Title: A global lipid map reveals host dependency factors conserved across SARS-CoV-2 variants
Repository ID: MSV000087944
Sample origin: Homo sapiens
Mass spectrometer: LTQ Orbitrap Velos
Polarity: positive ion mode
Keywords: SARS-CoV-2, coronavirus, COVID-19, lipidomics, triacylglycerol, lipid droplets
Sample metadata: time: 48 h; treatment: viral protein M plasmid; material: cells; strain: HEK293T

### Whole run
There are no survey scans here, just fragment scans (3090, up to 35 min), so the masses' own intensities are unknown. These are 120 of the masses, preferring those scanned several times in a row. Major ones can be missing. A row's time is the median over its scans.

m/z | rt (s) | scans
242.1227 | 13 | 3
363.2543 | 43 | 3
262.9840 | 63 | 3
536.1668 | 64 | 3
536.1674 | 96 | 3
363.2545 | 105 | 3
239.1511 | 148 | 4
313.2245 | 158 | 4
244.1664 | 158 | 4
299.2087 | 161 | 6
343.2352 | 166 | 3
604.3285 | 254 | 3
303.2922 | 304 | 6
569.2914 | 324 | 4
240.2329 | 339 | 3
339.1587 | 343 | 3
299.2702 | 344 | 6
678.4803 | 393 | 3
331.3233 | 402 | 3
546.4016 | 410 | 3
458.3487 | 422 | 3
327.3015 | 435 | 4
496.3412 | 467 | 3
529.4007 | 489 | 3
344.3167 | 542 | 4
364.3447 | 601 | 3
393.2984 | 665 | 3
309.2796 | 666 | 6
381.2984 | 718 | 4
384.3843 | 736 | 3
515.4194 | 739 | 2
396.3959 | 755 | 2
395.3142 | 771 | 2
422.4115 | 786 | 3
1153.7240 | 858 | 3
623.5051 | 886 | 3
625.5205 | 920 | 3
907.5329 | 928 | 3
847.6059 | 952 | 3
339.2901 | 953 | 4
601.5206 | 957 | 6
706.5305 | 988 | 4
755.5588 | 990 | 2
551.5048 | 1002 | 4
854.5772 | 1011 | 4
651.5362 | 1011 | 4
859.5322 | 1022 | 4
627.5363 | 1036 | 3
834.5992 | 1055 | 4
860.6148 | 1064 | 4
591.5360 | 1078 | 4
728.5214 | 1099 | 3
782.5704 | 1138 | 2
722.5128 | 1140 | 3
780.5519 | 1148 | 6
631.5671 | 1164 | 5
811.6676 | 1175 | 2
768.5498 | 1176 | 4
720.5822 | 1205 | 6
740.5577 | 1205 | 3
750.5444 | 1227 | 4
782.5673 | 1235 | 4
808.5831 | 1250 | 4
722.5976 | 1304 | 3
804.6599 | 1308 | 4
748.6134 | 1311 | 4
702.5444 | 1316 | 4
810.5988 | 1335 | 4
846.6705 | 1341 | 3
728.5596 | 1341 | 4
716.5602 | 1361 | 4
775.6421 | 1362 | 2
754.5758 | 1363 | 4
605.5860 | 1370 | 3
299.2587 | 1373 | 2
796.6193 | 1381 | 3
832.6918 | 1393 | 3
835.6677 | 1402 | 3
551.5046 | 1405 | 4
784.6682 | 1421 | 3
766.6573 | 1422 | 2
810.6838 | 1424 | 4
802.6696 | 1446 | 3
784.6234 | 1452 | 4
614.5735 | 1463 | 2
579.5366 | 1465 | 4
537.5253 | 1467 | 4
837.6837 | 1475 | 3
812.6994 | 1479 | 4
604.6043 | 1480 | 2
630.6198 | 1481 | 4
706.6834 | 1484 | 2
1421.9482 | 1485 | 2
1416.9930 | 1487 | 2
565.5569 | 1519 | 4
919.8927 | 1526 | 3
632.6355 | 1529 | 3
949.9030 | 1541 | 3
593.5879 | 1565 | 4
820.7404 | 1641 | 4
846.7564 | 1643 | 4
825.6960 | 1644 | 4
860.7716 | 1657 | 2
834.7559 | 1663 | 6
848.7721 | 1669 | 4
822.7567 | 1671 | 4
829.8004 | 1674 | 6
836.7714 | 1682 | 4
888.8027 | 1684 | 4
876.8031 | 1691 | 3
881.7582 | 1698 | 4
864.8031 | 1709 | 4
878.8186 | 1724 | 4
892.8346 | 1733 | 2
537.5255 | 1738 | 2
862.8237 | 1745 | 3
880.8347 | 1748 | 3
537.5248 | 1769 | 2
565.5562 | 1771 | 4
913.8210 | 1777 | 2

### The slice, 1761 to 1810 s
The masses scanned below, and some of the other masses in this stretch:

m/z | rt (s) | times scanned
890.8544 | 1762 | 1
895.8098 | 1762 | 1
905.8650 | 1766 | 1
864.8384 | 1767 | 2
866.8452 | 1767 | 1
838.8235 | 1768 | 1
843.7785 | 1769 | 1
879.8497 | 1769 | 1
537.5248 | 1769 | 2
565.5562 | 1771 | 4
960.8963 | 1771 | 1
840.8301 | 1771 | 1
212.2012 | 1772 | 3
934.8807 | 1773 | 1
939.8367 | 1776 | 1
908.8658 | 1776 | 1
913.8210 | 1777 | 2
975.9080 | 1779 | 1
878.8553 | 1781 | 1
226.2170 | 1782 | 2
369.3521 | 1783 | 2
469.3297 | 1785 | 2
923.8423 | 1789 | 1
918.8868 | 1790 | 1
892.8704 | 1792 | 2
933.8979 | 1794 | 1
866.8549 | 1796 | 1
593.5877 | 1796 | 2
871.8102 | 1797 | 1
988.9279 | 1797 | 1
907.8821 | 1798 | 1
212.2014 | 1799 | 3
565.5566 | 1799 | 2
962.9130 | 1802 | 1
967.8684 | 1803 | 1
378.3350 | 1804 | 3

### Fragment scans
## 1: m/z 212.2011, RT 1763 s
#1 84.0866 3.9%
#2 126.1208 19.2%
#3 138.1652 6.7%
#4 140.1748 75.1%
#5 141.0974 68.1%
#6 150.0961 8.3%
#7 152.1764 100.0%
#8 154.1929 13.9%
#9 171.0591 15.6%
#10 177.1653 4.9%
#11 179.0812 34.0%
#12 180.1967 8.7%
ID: Ion formula probably C13H26NO+. Some main peaks are unassigned, so the spectrum may be mixed.

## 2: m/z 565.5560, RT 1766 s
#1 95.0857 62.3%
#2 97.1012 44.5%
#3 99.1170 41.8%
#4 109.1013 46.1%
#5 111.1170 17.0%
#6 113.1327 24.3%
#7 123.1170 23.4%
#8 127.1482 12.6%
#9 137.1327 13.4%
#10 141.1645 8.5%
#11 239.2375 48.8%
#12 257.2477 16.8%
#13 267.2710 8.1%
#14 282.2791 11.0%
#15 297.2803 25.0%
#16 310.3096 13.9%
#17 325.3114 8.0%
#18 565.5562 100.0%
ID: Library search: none. Ranked ion formulas (unconfirmed): C37H73O3+, score 0.82. The first would be C37H72O3 as [M+H]+. Assuming C37H73O3+: fragments: 325.3114 C21H41O2+, 297.2803 C19H37O2+, 257.2477 C16H33O2+, 239.2375 C16H31O+, 141.1645 C10H21+, 137.1327 C10H17+, 127.1482 C9H19+, 123.1170 C9H15+, 113.1327 C8H17+, 111.1170 C8H15+, 109.1013 C8H13+, 99.1170 C7H15+, 97.1012 C7H13+, 95.0857 C7H11+.

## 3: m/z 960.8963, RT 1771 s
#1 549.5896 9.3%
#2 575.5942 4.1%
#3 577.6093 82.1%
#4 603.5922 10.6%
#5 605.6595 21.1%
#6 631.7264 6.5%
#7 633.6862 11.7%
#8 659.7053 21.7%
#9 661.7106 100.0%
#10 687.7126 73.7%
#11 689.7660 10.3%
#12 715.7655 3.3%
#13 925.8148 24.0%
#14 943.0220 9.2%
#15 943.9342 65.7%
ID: Ion formula probably C61H118NO6+.

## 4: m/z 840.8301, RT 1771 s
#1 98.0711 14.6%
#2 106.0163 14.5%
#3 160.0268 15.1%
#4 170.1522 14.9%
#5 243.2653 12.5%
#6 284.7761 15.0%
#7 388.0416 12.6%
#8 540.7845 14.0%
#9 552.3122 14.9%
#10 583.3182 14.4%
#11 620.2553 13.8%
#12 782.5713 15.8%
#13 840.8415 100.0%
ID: Ion formula probably C53H108NO5+. What was isolated is the M+2 isotope of that ion.

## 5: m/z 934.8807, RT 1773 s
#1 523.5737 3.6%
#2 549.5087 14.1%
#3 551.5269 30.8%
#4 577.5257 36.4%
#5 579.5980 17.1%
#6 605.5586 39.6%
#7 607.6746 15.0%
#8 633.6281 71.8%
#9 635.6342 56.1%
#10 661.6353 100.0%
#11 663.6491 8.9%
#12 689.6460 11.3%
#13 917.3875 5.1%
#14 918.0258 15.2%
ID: The ion is C59H116NO6+. Likely class: Glycerolipids.
Peaks:
  607.6746: C42H87O+
  635.6342: C42H83O3+
  689.6460: C45H85O4+

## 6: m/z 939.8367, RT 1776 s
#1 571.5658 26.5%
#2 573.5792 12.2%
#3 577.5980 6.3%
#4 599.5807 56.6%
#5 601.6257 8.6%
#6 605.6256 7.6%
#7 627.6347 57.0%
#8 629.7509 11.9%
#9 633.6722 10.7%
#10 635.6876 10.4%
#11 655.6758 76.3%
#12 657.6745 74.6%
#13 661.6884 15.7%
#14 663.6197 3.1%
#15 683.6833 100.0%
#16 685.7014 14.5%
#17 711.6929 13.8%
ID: Ion formula probably C61H111O6+. This scan alone may not settle the call.

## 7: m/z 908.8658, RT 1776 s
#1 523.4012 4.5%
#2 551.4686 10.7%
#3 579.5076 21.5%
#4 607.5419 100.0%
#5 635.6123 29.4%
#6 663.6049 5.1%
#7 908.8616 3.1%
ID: Ion formula probably C57H114NO6+. Some main peaks are unassigned, so the spectrum may be mixed.

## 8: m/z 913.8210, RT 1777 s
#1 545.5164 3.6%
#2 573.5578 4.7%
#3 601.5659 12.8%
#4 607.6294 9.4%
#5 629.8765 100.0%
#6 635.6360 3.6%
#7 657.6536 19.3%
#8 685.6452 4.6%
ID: The ion is C57H110NaO6+. This scan alone may not settle the call. Some main peaks are unassigned, so the spectrum may be mixed.

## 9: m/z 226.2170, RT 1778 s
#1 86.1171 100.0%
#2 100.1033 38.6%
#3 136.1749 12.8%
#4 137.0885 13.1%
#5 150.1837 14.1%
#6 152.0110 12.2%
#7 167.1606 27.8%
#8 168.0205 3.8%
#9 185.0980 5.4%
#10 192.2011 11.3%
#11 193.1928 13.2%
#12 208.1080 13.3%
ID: Ion formula probably C14H28NO+. This scan alone may not settle the call. Some main peaks are unassigned, so the spectrum may be mixed.

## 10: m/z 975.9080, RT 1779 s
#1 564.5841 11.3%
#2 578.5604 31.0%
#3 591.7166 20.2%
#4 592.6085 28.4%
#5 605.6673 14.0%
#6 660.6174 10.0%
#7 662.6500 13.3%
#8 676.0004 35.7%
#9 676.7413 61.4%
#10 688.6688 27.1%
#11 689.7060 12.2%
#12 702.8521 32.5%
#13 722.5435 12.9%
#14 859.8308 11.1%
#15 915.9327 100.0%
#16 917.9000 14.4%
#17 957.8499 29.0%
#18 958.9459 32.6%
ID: Ion formula probably C61H119N2O6+. Another ion of the same compound would help confirm this.

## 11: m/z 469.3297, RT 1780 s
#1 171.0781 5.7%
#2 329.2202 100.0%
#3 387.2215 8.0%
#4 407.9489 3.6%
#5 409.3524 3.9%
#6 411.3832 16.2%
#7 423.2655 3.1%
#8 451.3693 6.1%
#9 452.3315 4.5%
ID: Ion formula probably C28H46NaO4+. This scan alone may not settle the call. Some main peaks are unassigned, so the spectrum may be mixed.

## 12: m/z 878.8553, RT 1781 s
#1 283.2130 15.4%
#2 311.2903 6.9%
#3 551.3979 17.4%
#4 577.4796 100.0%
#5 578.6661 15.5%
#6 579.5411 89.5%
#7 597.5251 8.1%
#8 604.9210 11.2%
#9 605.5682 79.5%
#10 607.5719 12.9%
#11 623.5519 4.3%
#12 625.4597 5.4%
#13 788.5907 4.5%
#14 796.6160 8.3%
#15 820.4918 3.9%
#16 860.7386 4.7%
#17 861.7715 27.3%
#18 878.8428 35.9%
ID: Ion formula probably C56H112NO5+. Some main peaks are unassigned, so the spectrum may be mixed.

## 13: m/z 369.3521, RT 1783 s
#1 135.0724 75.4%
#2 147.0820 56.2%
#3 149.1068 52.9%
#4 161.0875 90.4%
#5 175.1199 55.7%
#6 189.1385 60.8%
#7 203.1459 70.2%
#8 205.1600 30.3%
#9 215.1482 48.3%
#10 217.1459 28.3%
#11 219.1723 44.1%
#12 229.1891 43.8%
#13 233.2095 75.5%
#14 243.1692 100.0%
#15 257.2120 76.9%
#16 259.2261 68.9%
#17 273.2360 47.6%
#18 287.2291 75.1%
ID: The ion is C27H45+. This scan alone may not settle the call. Some main peaks are unassigned, so the spectrum may be mixed.

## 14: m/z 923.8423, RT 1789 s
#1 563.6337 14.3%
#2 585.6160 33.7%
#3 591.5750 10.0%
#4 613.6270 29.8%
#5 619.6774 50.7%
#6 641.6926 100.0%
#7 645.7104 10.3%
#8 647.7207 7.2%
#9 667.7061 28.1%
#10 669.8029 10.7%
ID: Ion formula probably C59H112NaO5+. Another ion of the same compound would help confirm this.
Peaks:
  591.5750: C39H75O3+
  619.6774: C43H87O+

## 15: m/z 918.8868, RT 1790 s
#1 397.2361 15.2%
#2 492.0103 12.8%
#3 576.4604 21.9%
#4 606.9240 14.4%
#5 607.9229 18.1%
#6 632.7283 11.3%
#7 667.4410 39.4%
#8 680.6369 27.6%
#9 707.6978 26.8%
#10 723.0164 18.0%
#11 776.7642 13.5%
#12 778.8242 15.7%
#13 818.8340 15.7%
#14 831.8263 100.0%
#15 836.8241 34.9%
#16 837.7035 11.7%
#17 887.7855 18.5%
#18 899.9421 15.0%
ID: Ion formula probably C59H116NO5+. This scan alone may not settle the call.

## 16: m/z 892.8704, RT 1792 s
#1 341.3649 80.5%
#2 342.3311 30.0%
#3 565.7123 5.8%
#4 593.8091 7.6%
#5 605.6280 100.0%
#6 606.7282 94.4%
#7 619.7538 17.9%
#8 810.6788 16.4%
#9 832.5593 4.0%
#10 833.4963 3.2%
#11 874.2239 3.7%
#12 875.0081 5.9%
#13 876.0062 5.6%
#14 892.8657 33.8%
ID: Ion formula probably C57H114NO5+. This scan alone may not settle the call.

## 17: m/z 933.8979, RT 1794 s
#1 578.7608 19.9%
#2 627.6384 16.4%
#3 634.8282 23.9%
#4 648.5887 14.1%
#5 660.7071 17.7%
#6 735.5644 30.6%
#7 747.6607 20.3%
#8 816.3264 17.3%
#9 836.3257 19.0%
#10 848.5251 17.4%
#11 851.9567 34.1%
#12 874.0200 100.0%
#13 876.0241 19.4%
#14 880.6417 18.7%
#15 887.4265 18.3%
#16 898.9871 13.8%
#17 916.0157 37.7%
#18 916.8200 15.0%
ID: Ion formula probably C59H117N2O5+. Another ion of the same compound would help confirm this.

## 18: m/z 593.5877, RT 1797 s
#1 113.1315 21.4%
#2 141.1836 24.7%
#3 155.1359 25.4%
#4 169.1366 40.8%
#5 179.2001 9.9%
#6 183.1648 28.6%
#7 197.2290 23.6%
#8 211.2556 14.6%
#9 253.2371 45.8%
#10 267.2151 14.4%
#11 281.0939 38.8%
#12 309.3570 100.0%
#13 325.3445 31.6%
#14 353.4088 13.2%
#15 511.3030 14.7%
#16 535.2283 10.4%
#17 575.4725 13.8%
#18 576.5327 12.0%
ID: Ion formula probably C39H77O3+. This scan alone may not settle the call. Some main peaks are unassigned, so the spectrum may be mixed.

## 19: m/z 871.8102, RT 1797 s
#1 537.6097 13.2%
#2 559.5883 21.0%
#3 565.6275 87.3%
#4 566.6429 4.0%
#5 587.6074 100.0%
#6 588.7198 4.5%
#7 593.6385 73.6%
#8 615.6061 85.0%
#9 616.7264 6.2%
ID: Ion formula probably C55H108NaO5+. Another ion of the same compound would help confirm this.

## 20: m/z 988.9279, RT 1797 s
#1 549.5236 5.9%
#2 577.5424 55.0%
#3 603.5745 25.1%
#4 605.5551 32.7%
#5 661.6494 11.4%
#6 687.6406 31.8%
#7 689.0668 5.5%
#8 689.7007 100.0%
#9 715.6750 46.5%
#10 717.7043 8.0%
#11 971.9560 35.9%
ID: Ion formula probably C63H122NO6+.

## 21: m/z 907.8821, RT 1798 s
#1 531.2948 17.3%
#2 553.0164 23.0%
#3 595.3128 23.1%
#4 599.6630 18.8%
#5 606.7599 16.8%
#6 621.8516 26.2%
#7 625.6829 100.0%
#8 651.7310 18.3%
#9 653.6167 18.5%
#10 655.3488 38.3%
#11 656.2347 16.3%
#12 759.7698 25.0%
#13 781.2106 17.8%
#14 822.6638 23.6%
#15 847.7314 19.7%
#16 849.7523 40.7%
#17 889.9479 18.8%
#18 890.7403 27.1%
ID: Ion formula probably C57H115N2O5+. Another ion of the same compound would help confirm this.

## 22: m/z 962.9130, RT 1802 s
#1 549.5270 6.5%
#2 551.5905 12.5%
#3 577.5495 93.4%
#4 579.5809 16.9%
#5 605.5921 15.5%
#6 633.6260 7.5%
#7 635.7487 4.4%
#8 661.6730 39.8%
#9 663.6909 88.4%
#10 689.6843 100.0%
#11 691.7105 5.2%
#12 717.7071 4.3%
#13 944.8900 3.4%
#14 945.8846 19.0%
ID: The ion is C61H120NO6+. Likely class: Glycerolipids. This scan alone may not settle the call.
Peaks:
  549.5270: C36H69O3+
  689.6843: C46H89O3+
  945.8846: C61H117O6+ (loss of NH3)

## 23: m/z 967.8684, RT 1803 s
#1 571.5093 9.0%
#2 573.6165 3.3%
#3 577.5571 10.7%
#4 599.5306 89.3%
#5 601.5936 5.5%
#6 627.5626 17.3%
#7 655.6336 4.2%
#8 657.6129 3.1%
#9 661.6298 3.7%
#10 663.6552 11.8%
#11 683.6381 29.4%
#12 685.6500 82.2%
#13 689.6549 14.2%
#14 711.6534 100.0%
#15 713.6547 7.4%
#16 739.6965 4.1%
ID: Ion formula probably C61H116NaO6+.
Peaks:
  683.6381: C46H83O3+
  711.6534: C44H87O6+

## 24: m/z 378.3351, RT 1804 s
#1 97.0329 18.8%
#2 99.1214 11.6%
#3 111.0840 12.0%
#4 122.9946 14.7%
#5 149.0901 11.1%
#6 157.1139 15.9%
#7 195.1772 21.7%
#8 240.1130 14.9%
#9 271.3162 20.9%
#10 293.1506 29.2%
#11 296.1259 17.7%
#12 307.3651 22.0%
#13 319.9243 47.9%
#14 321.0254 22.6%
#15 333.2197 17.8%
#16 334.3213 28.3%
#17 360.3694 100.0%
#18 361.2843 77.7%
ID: The ion is C22H45NNaO2+. Another ion of the same compound would help confirm this. Some main peaks are unassigned, so the spectrum may be mixed.

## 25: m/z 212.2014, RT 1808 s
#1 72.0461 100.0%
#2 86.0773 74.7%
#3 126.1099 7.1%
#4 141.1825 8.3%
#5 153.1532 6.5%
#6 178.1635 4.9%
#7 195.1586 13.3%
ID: Ion formula probably C13H26NO+. Some main peaks are unassigned, so the spectrum may be mixed.

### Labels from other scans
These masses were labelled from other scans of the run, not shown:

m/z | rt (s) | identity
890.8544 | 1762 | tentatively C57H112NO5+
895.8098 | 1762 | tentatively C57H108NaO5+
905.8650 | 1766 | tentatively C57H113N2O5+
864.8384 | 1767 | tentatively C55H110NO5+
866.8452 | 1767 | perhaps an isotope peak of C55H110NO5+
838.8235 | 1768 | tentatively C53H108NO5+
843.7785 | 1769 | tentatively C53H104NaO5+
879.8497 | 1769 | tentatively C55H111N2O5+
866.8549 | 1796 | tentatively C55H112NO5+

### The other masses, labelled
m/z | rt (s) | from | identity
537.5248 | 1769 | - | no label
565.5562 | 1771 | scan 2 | no label
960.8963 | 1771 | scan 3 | tentatively C61H118NO6+
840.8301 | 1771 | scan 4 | perhaps an isotope peak of C53H108NO5+
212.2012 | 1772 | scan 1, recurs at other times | tentatively C13H26NO+ (the spectrum may be mixed) (perhaps background, or a peak's tail)
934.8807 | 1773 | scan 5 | C59H116NO6+
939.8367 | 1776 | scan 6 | tentatively C61H111O6+
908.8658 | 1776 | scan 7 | tentatively C57H114NO6+ (the spectrum may be mixed)
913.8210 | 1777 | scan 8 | probably C57H110NaO6+ (the spectrum may be mixed)
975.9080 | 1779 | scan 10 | tentatively C61H119N2O6+
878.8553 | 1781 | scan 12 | tentatively C56H112NO5+ (the spectrum may be mixed)
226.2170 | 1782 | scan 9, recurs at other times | tentatively C14H28NO+ (the spectrum may be mixed) (perhaps background, or a peak's tail)
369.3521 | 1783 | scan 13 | probably C27H45+ (the spectrum may be mixed)
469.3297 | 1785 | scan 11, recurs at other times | tentatively C28H46NaO4+ (the spectrum may be mixed) (perhaps background, or a peak's tail)
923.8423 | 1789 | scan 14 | tentatively C59H112NaO5+
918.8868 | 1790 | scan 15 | tentatively C59H116NO5+
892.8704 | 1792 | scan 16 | tentatively C57H114NO5+
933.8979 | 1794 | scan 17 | tentatively C59H117N2O5+
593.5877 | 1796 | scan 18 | tentatively C39H77O3+ (the spectrum may be mixed)
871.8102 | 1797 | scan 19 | tentatively C55H108NaO5+
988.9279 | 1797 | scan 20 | tentatively C63H122NO6+
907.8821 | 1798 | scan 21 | tentatively C57H115N2O5+
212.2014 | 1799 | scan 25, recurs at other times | tentatively C13H26NO+ (the spectrum may be mixed) (perhaps background, or a peak's tail)
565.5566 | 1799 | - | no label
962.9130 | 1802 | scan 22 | probably C61H120NO6+
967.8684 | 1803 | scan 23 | tentatively C61H116NaO6+
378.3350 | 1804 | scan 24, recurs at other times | probably C22H45NNaO2+ (the spectrum may be mixed) (perhaps background, or a peak's tail)